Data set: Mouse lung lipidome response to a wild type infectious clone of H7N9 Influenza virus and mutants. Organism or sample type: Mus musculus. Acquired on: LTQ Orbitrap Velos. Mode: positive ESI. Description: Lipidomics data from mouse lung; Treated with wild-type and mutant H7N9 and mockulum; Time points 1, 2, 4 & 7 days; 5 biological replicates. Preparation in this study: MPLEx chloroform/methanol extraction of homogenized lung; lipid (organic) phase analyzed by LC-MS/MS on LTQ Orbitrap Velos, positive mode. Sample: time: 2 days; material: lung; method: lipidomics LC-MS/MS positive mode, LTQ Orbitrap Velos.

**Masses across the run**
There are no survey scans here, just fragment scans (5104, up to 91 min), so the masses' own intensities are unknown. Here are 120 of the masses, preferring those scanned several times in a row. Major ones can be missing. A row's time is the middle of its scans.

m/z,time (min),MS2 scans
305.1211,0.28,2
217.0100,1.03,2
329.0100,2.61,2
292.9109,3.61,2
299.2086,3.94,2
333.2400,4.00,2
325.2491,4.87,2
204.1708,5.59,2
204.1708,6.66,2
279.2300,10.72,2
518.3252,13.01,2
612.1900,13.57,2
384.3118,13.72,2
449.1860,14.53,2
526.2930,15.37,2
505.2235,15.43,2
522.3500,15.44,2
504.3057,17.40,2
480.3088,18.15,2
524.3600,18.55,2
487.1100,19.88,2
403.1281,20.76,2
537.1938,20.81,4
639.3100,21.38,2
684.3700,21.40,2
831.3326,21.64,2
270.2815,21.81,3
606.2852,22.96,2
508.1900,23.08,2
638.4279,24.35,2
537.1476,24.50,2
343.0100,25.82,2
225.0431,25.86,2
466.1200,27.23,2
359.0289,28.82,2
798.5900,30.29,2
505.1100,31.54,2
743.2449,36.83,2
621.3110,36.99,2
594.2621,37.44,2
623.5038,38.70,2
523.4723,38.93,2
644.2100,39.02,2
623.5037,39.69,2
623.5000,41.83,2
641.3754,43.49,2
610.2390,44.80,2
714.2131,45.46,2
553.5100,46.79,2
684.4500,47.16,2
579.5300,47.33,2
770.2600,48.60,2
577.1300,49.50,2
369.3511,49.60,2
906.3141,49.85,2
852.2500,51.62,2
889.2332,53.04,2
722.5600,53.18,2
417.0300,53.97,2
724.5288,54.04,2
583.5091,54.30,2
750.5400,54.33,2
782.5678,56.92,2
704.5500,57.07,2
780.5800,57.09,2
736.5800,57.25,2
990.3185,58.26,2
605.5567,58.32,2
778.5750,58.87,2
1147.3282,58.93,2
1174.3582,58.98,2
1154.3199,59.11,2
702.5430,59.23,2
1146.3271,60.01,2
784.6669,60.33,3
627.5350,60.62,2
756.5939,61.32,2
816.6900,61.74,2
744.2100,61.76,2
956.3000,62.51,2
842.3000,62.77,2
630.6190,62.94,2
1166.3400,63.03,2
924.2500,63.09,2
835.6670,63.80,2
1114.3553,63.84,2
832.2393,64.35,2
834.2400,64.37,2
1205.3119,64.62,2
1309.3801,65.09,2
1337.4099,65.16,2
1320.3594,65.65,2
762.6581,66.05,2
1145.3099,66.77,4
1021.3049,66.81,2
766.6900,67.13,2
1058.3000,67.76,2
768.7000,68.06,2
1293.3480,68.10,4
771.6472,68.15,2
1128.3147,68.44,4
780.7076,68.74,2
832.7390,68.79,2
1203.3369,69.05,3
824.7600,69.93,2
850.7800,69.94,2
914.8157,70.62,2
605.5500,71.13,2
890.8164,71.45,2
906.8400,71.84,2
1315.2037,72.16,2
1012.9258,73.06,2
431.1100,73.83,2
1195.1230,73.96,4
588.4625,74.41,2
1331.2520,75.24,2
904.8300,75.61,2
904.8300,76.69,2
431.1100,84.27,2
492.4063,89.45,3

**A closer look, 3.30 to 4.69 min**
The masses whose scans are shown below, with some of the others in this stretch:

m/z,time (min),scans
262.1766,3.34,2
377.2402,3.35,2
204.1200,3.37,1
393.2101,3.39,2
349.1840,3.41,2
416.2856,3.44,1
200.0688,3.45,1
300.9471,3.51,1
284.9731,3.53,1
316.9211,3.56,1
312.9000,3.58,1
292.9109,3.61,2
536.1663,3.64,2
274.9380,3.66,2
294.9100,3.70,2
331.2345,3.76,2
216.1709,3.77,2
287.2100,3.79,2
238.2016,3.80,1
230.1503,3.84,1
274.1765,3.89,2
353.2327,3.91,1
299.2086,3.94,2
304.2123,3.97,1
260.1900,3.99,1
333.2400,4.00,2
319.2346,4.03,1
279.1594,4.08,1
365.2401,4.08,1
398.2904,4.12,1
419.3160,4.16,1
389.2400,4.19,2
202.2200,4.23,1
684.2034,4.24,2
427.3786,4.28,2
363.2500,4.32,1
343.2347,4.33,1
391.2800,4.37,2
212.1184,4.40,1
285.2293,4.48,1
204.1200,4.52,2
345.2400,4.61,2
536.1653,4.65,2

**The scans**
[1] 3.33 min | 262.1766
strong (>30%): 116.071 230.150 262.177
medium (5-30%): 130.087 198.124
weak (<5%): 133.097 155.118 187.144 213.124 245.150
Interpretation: Ion C11H24N3O4+, likely [M+H]+ of C11H23N3O4; structure open. (p = 0.88). Class: Carboxylic acids and derivatives.
Peak assignments:
  116.071 C5H10NO2+ (loss of C6H14N2O2)
  130.087 C6H12NO2+ (loss of C5H12N2O2)
  133.097 C5H13N2O2+ (loss of C6H11NO2)
  198.124 C9H16N3O2+
  230.150 C10H20N3O3+ (loss of CH4O)
  245.150 C11H21N2O4+ (loss of NH3)
  262.177 C11H24N3O4+ (precursor)
Chance of each structure for C11H23N3O4 [M+H]+:
  COC(=O)NCCCCNCCCNC(=O)OC (in silico), p=0.22
  not listed, p=0.78

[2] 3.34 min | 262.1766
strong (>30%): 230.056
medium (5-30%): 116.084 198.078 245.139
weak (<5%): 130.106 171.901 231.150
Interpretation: Tentative composition C11H24N3O4+. A better scan would help confirm this. Some main peaks are unassigned, so the spectrum may be mixed.

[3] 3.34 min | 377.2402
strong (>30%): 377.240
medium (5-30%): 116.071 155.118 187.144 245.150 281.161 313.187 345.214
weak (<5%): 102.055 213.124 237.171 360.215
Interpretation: [M+H]+ of C16H32N4O6; best candidate, uncertain: COC(=O)NCCCNCCCCN(CCCNC(=O)OC)C(=O)OC. (p = 0.70).
Peak assignments:
  116.071 C5H10NO2+
  155.118 C8H15N2O+
  187.144 C9H19N2O2+ (loss of C7H14N2O4)
  237.171 C11H25O5+ (loss of C5H8N4O)
  245.150 C11H21N2O4+ (loss of C5H12N2O2)
  281.161 C13H21N4O3+
  313.187 C14H25N4O4+
  345.214 C15H29N4O5+ (loss of CH4O)
  360.215 C16H30N3O6+ (loss of NH3)
  377.240 C16H33N4O6+ (precursor)
Chance of each structure for C16H32N4O6 [M+H]+:
  COC(=O)NCCCNCCCCN(CCCNC(=O)OC)C(=O)OC, p=0.70
  not listed, p=0.30

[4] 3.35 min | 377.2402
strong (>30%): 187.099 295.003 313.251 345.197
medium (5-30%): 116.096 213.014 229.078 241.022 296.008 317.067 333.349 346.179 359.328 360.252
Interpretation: Tentative composition C16H33N4O6+. A better scan would help confirm this. Some main peaks are unassigned, so the spectrum may be mixed.

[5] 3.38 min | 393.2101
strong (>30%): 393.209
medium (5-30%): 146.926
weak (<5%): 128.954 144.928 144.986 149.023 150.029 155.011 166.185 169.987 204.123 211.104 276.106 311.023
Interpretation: Tentative composition C16H34NaO9+. This ion alone may not settle the call.

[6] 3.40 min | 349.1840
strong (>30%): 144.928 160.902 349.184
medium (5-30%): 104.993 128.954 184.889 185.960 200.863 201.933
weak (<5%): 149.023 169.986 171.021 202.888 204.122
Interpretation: Tentative composition C14H30NaO8+. This ion alone may not settle the call. Some main peaks are unassigned, so the spectrum may be mixed.

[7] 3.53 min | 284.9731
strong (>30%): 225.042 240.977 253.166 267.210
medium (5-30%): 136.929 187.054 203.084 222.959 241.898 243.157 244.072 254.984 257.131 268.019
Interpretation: Likely inorganic or metal-containing ion. A better scan would help confirm this. (p = 0.78)

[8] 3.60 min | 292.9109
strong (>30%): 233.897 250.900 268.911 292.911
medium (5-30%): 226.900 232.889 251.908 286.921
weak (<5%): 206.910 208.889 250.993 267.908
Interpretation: Likely inorganic or metal-containing ion. (p = 0.80)

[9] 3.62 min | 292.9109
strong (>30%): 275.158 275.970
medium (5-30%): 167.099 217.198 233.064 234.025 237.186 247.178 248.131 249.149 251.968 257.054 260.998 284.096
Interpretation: Likely inorganic or metal-containing ion. A better scan would help confirm this. (p = 0.78)

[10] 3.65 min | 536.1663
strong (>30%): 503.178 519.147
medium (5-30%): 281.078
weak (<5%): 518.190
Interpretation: Likely siloxane background ion. A better scan would help confirm this. (p = 0.93)

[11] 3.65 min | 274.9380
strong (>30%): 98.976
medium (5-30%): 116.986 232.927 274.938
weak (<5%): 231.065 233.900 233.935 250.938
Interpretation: Likely inorganic or metal-containing ion. (p = 0.80)

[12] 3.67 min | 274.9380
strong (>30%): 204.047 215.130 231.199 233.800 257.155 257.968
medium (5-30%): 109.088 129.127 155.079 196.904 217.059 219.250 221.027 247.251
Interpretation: Likely inorganic or metal-containing ion. A better scan would help confirm this. (p = 0.78)

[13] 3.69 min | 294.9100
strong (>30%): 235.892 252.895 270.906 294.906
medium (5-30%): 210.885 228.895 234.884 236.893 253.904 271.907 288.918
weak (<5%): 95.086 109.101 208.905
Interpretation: Likely inorganic or metal-containing ion. (p = 0.80)

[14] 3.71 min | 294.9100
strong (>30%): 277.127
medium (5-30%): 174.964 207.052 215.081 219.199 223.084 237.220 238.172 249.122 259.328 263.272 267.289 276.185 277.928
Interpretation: Likely inorganic or metal-containing ion. A better scan would help confirm this. (p = 0.78)

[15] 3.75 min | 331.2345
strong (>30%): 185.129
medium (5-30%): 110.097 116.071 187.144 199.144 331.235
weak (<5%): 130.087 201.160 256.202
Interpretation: Ranked ion formulas (unconfirmed): C15H31N4O4+, score 0.72. The first would be C15H30N4O4 as [M+H]+. Assuming C15H31N4O4+: fragment formulas: 256.202 C13H26N3O2+, 199.144 C10H19N2O2+, 187.144 C9H19N2O2+, 185.129 C9H17N2O2+, 130.087 C6H12NO2+, 116.071 C5H10NO2+, 110.097 C7H12N+.

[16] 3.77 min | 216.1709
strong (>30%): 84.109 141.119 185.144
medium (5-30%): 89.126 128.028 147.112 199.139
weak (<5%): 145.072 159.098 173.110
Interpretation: Ion formula C10H22N3O2+; adduct and structure open. A better scan would help confirm this. Some main peaks are unassigned, so the spectrum may be mixed.

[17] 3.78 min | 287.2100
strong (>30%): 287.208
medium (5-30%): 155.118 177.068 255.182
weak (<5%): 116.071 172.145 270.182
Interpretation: Fragments with one fitting formula: 155.118 C8H15N2O+, 116.071 C5H10NO2+.

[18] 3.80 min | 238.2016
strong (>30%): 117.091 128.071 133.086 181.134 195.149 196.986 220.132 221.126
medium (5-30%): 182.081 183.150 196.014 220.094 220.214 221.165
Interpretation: Unassigned.

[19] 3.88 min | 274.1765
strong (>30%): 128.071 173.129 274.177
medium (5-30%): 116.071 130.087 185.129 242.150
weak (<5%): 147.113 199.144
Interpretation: Tentative composition C12H24N3O4+. (p = 0.80).
Peak assignments:
  116.071 C5H10NO2+ (loss of C7H14N2O2)
  128.071 C6H10NO2+ (loss of C6H14N2O2)
  130.087 C6H12NO2+ (loss of C6H12N2O2)
  173.129 C8H17N2O2+ (loss of C4H7NO2)
  185.129 C9H17N2O2+ (loss of C3H7NO2)
  242.150 C11H20N3O3+ (loss of CH4O)
  274.177 C12H24N3O4+ (precursor)

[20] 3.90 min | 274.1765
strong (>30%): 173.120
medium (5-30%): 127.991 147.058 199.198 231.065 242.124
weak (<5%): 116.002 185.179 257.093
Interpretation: Tentative composition C12H24N3O4+. A better scan would help confirm this. Some main peaks are unassigned, so the spectrum may be mixed.

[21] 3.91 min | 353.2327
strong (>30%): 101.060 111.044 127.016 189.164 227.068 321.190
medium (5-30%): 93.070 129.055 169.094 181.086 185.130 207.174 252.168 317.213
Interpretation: Ion formula C20H33O5+; adduct and structure open.

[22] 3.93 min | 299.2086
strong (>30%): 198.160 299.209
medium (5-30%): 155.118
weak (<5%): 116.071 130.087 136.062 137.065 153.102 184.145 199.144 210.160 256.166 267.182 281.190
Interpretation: Mass differences fit CH4O to 267.182. Fragments with one fitting formula: 155.118 C8H15N2O+, 153.102 C8H13N2O+, 116.071 C5H10NO2+. Ranked ion formulas (unconfirmed): C14H27N4O3+, score 0.13.

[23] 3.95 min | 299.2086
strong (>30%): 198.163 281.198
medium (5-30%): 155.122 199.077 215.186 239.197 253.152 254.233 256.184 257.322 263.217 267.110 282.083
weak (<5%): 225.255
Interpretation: Mass differences fit H2O to 281.198. Ranked ion formulas (unconfirmed): C14H27N4O3+, score 0.40.

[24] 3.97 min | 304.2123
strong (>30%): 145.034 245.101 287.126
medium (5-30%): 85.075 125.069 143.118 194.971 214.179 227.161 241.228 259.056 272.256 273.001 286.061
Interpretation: Ion formula C15H30NO5+; adduct and structure open. A better scan would help confirm this. Some main peaks are unassigned, so the spectrum may be mixed.

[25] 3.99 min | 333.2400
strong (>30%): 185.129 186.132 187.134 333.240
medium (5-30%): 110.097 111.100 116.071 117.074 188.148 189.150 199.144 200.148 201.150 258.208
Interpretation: Mass differences fit C2H5NO2 to 258.208. Fragments with one fitting formula: 116.071 C5H10NO2+, 110.097 C7H12N+.

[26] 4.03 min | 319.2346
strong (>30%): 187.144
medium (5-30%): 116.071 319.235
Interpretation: Ion C14H31N4O4+, likely [M+H]+ of C14H30N4O4; structure open. (p = 0.86).
Peak assignments:
  116.071 C5H10NO2+
  187.144 C9H19N2O2+ (loss of C5H12N2O2)
  319.235 C14H31N4O4+ (precursor)
Chance of each structure for C14H30N4O4 [M+H]+:
  COC(=O)NCCCNCCCCNCCCNC(=O)OC (in silico), p=0.20
  not listed, p=0.80

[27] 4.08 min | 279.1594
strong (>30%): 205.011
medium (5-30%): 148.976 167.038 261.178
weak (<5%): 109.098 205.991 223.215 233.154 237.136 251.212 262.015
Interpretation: Ion formula C16H23O4+; adduct and structure open. A better scan would help confirm this. Some main peaks are unassigned, so the spectrum may be mixed.

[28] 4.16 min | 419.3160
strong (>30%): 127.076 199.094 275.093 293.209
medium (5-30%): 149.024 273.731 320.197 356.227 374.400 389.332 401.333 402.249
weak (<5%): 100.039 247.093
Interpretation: Tentative composition C26H43O4+. Some main peaks are unassigned, so the spectrum may be mixed.

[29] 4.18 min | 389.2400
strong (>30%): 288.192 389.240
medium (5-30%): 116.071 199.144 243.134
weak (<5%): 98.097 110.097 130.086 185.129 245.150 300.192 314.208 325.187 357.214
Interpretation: Fragments with one fitting formula: 130.086 C6H12NO2+, 116.071 C5H10NO2+. Ranked ion formulas (unconfirmed): C17H33N4O6+, score 0.30.

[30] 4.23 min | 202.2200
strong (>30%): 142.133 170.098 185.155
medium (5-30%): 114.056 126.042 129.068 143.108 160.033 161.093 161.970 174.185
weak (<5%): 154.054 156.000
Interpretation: No annotation.

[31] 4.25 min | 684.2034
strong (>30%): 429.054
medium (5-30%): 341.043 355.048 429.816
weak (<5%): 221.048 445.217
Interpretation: Likely siloxane background ion. A better scan would help confirm this. (p = 0.93)

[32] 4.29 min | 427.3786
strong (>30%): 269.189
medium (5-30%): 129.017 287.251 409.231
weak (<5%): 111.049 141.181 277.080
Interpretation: Ion formula C26H51O4+; adduct and structure open. A better scan would help confirm this. Some main peaks are unassigned, so the spectrum may be mixed.

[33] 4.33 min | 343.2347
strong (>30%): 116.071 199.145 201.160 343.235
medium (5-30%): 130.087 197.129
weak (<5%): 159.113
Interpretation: Fragments with one fitting formula: 130.087 C6H12NO2+, 116.071 C5H10NO2+. Ranked ion formulas (unconfirmed): C16H31N4O4+, score 0.16.

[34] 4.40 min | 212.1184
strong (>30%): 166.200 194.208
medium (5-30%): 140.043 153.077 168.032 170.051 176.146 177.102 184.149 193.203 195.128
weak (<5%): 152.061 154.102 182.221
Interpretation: Tentative composition C13H14N3+. A better scan would help confirm this. Some main peaks are unassigned, so the spectrum may be mixed.

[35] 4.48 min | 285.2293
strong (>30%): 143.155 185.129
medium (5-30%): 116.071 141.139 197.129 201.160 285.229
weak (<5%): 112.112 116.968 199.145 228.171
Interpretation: Fragments with one fitting formula: 143.155 C8H19N2+, 141.139 C8H17N2+, 116.071 C5H10NO2+. Ranked ion formulas (unconfirmed): C14H29N4O2+, score 0.20.

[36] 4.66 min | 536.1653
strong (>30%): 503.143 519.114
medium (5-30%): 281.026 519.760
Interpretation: Likely siloxane background ion. A better scan would help confirm this. (p = 0.93)

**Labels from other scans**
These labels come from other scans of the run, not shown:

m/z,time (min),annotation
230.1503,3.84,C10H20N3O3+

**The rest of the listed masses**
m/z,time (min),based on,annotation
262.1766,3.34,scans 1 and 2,probably C11H23N3O4 [M+H]+
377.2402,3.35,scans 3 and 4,"tentatively COC(=O)NCCCNCCCCN(CCCNC(=O)OC)C(=O)OC, C16H32N4O6 [M+H]+"
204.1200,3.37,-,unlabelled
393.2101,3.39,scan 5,tentatively C16H34NaO9+
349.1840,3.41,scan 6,tentatively C14H30NaO8+ (the spectrum may be mixed)
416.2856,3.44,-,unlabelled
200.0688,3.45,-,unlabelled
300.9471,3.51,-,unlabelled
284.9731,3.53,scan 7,probably an inorganic or metal-containing ion
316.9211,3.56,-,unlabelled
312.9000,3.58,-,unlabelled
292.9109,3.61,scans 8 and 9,probably an inorganic or metal-containing ion
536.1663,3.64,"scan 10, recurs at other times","probably a siloxane background ion (perhaps background, or a peak's tail)"
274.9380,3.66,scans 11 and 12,probably an inorganic or metal-containing ion
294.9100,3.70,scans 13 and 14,probably an inorganic or metal-containing ion
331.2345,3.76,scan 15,unlabelled
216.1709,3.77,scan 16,probably C10H22N3O2+ (the spectrum may be mixed)
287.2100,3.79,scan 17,unlabelled
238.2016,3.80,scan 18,unlabelled
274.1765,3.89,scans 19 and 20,tentatively C12H24N3O4+
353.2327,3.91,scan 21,probably C20H33O5+
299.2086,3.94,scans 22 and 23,unlabelled
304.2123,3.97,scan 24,probably C15H30NO5+ (the spectrum may be mixed)
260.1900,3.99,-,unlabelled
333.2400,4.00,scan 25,unlabelled
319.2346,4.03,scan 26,probably C14H30N4O4 [M+H]+
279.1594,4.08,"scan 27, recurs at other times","probably C16H23O4+ (the spectrum may be mixed) (perhaps background, or a peak's tail)"
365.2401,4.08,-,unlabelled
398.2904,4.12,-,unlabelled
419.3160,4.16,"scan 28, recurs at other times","tentatively C26H43O4+ (the spectrum may be mixed) (perhaps background, or a peak's tail)"
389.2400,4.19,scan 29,unlabelled
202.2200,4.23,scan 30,unlabelled
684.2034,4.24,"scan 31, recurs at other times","probably a siloxane background ion (perhaps background, or a peak's tail)"
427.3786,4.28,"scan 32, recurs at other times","probably C26H51O4+ (the spectrum may be mixed) (perhaps background, or a peak's tail)"
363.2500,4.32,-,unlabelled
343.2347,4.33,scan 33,unlabelled
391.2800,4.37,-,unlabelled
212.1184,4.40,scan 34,tentatively C13H14N3+ (the spectrum may be mixed)
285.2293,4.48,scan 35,unlabelled
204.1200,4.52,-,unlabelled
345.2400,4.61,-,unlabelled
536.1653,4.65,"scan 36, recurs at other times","probably a siloxane background ion (perhaps background, or a peak's tail)"